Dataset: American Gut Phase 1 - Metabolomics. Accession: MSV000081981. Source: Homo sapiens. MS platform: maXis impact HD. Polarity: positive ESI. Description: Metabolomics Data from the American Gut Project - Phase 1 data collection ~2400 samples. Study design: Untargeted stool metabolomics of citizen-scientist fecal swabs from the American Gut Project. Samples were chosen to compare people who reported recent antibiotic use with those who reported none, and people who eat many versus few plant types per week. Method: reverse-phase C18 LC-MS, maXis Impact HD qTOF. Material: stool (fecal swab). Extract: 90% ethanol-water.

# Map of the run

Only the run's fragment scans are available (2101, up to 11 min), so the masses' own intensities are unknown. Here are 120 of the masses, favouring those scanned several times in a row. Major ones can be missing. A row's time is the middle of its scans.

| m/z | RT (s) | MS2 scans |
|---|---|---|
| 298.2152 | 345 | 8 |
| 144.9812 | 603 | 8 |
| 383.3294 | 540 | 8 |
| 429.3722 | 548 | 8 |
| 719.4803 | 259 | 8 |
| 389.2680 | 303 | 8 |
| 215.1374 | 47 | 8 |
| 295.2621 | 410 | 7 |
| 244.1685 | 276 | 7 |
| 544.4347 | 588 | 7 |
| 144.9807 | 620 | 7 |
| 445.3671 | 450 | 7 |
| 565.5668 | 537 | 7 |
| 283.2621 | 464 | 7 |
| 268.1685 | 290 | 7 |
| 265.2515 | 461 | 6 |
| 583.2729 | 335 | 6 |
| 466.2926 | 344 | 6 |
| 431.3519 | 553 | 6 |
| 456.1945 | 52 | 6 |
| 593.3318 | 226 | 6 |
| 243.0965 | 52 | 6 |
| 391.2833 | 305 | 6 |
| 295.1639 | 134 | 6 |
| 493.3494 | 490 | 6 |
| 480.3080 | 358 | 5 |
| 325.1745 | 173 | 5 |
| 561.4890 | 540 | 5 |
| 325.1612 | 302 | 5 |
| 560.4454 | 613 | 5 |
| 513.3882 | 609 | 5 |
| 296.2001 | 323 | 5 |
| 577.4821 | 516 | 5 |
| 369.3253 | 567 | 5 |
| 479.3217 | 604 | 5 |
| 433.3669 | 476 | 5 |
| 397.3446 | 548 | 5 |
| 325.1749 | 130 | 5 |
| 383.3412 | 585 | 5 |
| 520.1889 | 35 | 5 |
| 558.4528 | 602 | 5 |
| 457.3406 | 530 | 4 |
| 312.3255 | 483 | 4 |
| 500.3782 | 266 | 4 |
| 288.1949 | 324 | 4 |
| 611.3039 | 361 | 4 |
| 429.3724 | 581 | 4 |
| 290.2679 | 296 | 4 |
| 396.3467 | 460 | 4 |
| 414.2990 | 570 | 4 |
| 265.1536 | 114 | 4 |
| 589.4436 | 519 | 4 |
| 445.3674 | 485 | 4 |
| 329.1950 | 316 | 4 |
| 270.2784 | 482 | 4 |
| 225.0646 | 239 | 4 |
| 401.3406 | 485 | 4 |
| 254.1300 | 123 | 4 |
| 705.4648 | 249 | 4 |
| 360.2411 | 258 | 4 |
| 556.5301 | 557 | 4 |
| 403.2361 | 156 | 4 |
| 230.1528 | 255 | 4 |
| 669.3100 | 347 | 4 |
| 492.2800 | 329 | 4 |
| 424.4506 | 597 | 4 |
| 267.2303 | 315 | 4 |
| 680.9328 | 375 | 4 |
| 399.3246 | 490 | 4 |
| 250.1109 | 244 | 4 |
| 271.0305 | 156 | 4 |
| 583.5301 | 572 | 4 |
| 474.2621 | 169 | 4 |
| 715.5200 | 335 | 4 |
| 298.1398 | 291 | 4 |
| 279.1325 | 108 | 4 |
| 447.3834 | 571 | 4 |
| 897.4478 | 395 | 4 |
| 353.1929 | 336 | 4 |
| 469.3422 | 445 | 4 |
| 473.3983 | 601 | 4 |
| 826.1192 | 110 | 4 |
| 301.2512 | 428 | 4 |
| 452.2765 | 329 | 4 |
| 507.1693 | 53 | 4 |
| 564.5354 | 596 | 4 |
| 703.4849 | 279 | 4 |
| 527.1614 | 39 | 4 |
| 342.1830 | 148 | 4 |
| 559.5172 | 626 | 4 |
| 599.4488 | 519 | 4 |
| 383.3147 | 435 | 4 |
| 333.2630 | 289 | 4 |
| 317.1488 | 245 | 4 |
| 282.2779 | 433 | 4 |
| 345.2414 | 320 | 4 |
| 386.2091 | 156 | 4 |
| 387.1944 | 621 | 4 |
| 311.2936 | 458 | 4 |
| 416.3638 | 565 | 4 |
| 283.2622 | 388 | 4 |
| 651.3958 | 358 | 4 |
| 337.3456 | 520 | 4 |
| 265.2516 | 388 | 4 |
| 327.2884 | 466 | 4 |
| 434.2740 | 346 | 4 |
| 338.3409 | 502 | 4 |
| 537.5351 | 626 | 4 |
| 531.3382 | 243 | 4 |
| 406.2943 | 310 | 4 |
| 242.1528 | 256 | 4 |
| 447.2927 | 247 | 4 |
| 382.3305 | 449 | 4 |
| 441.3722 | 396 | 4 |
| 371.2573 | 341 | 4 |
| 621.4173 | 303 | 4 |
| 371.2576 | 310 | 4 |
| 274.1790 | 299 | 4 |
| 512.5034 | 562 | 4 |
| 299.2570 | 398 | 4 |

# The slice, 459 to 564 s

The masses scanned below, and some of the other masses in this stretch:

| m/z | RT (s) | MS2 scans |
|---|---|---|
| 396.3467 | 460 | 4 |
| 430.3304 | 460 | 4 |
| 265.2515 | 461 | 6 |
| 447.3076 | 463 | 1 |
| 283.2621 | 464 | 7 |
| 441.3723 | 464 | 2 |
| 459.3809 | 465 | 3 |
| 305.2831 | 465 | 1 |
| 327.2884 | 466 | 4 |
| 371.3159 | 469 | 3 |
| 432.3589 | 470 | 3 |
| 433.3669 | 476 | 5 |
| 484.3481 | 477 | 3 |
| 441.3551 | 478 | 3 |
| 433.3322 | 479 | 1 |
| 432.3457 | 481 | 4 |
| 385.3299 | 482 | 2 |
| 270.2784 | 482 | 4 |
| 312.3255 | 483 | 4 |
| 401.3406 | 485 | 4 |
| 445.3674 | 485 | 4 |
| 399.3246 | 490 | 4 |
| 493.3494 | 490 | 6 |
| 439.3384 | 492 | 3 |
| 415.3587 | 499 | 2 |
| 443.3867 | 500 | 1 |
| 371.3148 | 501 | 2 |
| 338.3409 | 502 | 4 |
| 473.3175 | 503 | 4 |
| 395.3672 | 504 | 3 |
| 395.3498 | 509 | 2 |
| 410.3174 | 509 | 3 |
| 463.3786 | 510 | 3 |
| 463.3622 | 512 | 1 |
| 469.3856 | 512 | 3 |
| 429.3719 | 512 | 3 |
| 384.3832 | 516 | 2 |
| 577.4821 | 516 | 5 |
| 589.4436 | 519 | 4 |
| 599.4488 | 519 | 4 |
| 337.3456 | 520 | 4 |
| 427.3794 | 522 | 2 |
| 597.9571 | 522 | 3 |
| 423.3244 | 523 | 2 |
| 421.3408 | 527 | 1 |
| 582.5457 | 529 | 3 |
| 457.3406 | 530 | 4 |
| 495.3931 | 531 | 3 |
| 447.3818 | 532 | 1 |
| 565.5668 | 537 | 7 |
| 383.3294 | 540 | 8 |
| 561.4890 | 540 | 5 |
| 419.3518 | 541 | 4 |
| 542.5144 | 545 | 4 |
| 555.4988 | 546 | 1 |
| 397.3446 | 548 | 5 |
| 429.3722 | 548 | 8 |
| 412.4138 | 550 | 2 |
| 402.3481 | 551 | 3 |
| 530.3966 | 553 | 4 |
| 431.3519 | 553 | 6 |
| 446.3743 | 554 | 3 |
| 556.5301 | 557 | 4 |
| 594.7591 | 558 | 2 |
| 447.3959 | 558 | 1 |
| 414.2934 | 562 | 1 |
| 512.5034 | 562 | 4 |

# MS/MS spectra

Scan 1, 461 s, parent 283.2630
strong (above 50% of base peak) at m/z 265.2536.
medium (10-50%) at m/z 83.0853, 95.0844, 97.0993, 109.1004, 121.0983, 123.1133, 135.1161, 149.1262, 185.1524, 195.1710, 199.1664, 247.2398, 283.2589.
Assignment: Composition C18H35O2+; not identified further.

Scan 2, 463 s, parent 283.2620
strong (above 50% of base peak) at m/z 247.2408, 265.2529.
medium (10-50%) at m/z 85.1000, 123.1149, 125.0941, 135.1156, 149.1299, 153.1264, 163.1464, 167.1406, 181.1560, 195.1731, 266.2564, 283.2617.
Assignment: Composition C18H35O2+; not identified further. A better scan would help confirm this.
Assigned peaks:
- 85.1000 C6H13+
- 123.1149 C9H15+
- 125.0941 C8H13O+
- 135.1156 C10H15+
- 153.1264 C10H17O+
- 195.1731 C13H23O+ loss of C5H12O
- 247.2408 C18H31+ loss of 2 H2O
- 283.2617 precursor

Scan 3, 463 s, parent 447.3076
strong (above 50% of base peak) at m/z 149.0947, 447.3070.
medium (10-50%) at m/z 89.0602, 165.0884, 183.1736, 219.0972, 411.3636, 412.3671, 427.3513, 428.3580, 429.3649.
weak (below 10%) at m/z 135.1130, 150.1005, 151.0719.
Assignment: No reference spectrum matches. No formula scored well. Low-mass fragments fit 149.0947 C10H13O+.

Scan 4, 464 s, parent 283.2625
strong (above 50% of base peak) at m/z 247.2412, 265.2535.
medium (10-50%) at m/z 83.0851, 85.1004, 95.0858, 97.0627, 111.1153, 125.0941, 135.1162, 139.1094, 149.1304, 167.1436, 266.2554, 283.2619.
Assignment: Composition C18H35O2+; not identified further. A better scan would help confirm this.

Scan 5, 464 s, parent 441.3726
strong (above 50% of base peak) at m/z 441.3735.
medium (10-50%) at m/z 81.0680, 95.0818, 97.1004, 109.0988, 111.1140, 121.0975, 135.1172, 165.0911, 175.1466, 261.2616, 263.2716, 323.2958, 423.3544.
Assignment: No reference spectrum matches. No formula scored well. Low-mass fragments fit 97.1004 C7H13+.

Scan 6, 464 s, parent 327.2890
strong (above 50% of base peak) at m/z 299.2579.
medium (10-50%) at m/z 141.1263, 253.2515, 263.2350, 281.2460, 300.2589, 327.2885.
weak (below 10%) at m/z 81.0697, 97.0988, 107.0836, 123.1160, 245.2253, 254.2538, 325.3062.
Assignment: Best ion formula, uncertain: C20H39O3+. A better scan would help confirm this.

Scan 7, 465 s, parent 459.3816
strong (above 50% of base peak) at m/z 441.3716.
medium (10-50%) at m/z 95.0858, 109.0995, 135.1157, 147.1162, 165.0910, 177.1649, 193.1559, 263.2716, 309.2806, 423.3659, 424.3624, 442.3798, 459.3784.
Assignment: Composition C30H51O3+; not identified further.

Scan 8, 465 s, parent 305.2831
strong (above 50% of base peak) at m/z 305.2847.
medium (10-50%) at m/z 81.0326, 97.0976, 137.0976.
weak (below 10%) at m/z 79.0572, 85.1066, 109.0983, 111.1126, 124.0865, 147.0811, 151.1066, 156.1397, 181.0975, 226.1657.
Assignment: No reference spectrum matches. No formula scored well. Low-mass fragments fit 81.0326 C5H5O+.

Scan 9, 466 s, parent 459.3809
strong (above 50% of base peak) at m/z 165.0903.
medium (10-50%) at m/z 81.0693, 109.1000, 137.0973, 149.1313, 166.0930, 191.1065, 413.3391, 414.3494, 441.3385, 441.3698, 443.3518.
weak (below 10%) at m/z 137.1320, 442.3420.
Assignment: Ion C30H51O3+, likely [M+H]+ of C30H50O3; structure open.
Assigned peaks:
- 81.0693 C6H9+
- 109.1000 C8H13+
- 137.1320 C10H17+
- 149.1313 C11H17+
- 165.0903 C10H13O2+
- 413.3391 C28H45O2+ loss of C2H6O
- 441.3698 C30H49O2+ loss of H2O
Chance of each structure for C30H50O3 [M+H]+:
- CC(=O)C(C)CCCC(C)CCCC(C)CCCC1(C)CCc2c(C)c(O)c(C)c(C)c2O1 (0.21)
- not listed (0.79)

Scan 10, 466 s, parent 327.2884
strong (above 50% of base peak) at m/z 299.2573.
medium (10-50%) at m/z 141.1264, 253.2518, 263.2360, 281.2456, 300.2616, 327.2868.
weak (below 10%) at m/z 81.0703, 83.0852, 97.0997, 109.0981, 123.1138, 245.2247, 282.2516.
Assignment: Ion C20H39O3+, likely [M+H]+ of C20H38O3; structure open.

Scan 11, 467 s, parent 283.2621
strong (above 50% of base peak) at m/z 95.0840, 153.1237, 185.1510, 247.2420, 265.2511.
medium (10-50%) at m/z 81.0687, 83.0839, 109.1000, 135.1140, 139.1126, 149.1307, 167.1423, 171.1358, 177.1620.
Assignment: Composition C18H35O2+; not identified further.

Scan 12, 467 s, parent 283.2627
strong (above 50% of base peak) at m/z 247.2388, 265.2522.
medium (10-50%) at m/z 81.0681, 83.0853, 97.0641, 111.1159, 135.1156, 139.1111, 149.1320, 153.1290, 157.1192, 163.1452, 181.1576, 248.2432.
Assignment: Composition C18H35O2+; not identified further.

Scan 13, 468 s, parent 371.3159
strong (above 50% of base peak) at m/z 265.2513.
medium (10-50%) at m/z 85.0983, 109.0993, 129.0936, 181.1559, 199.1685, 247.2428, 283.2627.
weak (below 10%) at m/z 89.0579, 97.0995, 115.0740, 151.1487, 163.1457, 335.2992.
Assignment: Best ion formula, uncertain: C22H43O4+. A better scan would help confirm this.
Assigned peaks:
- 97.0995 C7H13+
- 109.0993 C8H13+
- 115.0740 C6H11O2+
- 199.1685 C12H23O2+
- 265.2513 C18H33O+

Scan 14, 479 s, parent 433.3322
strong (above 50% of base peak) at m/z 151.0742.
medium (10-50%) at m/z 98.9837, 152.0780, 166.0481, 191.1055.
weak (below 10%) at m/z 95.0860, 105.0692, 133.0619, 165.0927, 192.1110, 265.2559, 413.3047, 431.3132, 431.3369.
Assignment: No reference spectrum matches. Candidate ion formulas, none certain: C24H49O4S+ 0.13. Low-mass fragments fit 105.0692 C8H9+.

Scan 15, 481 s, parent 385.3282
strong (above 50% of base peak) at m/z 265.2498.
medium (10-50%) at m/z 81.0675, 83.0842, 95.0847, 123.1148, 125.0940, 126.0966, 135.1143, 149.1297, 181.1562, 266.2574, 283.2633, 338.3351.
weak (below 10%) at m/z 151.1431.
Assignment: Ion C23H45O4+, likely [M+H]+ of C23H44O4; structure open. Class: Fatty Acyls. A better scan would help confirm this.
Assigned peaks:
- 83.0842 C6H11+
- 95.0847 C7H11+
- 123.1148 C9H15+
- 265.2498 C18H33O+
Chance of each structure for C23H44O4 [M+H]+:
- 9-pentanoyloxyoctadecanoic acid, CCCCCCCCCC(CCCCCCCC(=O)O)OC(=O)CCCC (0.18)
- 12-pentanoyloxyoctadecanoic acid, CCCCCCC(CCCCCCCCCCC(=O)O)OC(=O)CCCC (0.08)
- 12-(3-methylbutanoyloxy)octadecanoic acid, CCCCCCC(CCCCCCCCCCC(=O)O)OC(=O)CC(C)C (0.05)
- 12-(oxan-2-yloxy)octadecanoic acid, CCCCCCC(CCCCCCCCCCC(=O)O)OC1CCCCO1 (0.04)
- not listed (0.65)

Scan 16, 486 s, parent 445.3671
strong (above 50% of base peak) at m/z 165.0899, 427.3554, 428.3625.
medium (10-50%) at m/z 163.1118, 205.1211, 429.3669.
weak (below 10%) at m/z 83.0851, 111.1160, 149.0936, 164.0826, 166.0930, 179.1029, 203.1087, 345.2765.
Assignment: Composition C29H49O3+; not identified further. Class: Prenol lipids.
Assigned peaks:
- 83.0851 C6H11+
- 111.1160 C8H15+
- 165.0899 C10H13O2+
- 205.1211 C13H17O2+
- 345.2765 C23H37O2+
- 428.3625 C29H48O2+•
Chance of each structure for C29H48O3 [M+H]+:
- Cc1c(C)c2c(c(C)c1O)CCC(C)(CCCC(C)CCCC(C)CCCC(C)C=O)O2 (in silico) (0.09)
- CC(C)=CCCC(C)CCCC(C)CCCC(C)(O)CCC1=C(C)C(=O)C(C)=C(C)C1=O (0.03)
- not listed (0.88)

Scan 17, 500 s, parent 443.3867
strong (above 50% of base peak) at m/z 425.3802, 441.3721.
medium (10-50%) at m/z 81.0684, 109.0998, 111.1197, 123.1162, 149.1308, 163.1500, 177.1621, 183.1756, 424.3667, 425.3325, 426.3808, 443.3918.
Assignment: Composition C30H51O2+; not identified further.

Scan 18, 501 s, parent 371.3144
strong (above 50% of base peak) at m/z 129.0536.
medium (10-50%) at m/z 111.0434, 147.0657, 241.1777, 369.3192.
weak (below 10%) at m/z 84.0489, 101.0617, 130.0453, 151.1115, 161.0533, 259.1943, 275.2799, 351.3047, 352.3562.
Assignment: Composition C22H43O4+; not identified further.
Assigned peaks:
- 111.0434 C6H7O2+
- 129.0536 C6H9O3+
- 151.1115 C10H15O+
- 241.1777 C14H25O3+

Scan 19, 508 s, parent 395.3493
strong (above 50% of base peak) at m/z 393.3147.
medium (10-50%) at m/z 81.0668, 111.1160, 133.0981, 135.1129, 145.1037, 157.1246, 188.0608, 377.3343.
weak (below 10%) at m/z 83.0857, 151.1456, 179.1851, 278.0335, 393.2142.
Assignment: Best ion formula, uncertain: C25H47O3+. This ion alone may not settle the call. Much of the strong signal is not assigned to this ion.

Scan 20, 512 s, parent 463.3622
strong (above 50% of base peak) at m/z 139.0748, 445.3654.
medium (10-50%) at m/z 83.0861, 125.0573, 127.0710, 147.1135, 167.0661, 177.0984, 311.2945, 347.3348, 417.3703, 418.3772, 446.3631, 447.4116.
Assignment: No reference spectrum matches. No formula scored well. Low-mass fragments fit 139.0748 C8H11O2+.

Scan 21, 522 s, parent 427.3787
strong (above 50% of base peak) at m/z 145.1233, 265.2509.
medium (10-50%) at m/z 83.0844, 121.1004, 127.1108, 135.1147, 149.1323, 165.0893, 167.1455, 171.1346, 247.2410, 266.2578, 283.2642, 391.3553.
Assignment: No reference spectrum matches. No formula scored well. Precursor loses 2 H2O to 391.3553. Low-mass fragments fit 127.1108 C8H15O+, 121.1004 C9H13+, 83.0844 C6H11+.

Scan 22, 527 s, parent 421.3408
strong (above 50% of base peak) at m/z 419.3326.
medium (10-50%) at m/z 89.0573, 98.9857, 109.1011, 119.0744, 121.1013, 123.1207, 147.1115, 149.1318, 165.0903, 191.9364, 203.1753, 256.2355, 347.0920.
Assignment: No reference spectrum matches. No formula scored well. Low-mass fragments fit 165.0903 C10H13O2+, 149.1318 C11H17+, 147.1115 C6H15N2O2+.

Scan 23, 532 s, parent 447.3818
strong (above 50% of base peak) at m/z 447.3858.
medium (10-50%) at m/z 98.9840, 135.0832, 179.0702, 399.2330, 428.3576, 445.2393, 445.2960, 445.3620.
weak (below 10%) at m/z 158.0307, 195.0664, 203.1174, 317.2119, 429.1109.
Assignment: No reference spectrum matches. No formula scored well.

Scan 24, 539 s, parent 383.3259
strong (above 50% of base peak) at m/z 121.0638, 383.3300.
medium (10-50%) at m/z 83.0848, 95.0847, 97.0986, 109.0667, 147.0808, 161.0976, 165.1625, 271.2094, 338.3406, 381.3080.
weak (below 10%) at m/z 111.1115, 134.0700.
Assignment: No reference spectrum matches. Candidate ion formulas, none certain: C22H43N2O3+ 0.08. Low-mass fragments fit 165.1625 C12H21+, 134.0700 C7H8N3+, 121.0638 C8H9O+, 95.0847 C7H11+, 83.0848 C6H11+.

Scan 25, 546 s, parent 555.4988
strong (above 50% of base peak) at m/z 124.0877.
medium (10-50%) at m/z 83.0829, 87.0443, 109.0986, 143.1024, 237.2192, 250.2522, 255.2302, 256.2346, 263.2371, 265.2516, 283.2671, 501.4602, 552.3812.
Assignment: Composition C34H67O5+; not identified further. A better scan would help confirm this.

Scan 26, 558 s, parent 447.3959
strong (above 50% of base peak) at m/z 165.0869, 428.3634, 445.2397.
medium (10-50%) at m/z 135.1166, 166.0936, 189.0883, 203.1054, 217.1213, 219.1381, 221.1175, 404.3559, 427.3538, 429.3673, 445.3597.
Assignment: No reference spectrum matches. No formula scored well.

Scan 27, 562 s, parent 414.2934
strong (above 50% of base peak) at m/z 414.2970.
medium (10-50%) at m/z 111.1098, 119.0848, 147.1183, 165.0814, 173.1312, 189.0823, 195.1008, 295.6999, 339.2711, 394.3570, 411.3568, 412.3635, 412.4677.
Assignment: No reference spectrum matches. No formula scored well. Low-mass fragments fit 173.1312 C13H17+, 119.0848 C9H11+.

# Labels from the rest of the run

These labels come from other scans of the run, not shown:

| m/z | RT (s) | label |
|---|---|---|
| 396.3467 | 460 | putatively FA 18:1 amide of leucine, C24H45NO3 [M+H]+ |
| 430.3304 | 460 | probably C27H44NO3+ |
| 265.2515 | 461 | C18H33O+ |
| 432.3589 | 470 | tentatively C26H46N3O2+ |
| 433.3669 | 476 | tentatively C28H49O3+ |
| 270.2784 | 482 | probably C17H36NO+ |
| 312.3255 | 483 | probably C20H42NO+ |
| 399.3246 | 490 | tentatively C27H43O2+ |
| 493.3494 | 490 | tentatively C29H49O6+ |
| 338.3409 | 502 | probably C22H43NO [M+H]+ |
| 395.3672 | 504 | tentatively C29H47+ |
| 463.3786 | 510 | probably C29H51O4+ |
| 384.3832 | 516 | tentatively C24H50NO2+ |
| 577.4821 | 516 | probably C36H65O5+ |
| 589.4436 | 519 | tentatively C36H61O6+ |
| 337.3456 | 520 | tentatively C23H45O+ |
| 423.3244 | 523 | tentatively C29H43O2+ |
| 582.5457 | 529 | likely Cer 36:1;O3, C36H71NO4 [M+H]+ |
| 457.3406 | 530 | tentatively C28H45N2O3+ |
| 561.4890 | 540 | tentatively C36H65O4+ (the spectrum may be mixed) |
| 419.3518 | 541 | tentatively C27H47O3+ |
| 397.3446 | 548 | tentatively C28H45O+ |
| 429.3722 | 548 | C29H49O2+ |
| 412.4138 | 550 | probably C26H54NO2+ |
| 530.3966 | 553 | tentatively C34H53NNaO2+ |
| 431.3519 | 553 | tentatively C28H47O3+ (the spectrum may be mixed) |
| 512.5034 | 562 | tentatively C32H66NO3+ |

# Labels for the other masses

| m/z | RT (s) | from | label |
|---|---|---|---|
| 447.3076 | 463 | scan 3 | not assigned |
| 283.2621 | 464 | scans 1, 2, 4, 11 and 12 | probably C18H35O2+ |
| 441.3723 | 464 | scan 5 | not assigned |
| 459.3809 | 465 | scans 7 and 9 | probably C30H50O3 [M+H]+ |
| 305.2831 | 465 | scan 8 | not assigned |
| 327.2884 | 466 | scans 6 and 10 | probably C20H38O3 [M+H]+ |
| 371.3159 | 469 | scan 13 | tentatively C22H43O4+ |
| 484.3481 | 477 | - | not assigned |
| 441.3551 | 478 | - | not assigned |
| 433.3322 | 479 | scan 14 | not assigned |
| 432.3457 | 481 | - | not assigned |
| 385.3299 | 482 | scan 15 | probably C23H44O4 [M+H]+ |
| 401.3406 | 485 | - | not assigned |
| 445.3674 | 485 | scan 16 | C29H49O3+ |
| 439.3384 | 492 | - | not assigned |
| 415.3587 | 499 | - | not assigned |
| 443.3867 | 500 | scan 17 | probably C30H51O2+ |
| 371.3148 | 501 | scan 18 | C22H43O4+ |
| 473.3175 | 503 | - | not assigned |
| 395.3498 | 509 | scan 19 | tentatively C25H47O3+ (the spectrum may be mixed) |
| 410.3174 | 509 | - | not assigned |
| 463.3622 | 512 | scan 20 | not assigned |
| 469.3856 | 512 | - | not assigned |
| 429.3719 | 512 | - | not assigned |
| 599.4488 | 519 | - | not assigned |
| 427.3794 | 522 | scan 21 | not assigned |
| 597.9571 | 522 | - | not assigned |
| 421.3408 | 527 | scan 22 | not assigned |
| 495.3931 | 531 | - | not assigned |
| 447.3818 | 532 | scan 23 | not assigned |
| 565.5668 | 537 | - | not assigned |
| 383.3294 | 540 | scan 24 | not assigned |
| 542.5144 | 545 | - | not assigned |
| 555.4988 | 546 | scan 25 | probably C34H67O5+ |
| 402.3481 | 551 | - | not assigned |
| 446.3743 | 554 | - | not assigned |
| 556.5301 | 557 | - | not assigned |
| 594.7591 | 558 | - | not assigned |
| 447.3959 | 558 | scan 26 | not assigned |
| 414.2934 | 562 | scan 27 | not assigned |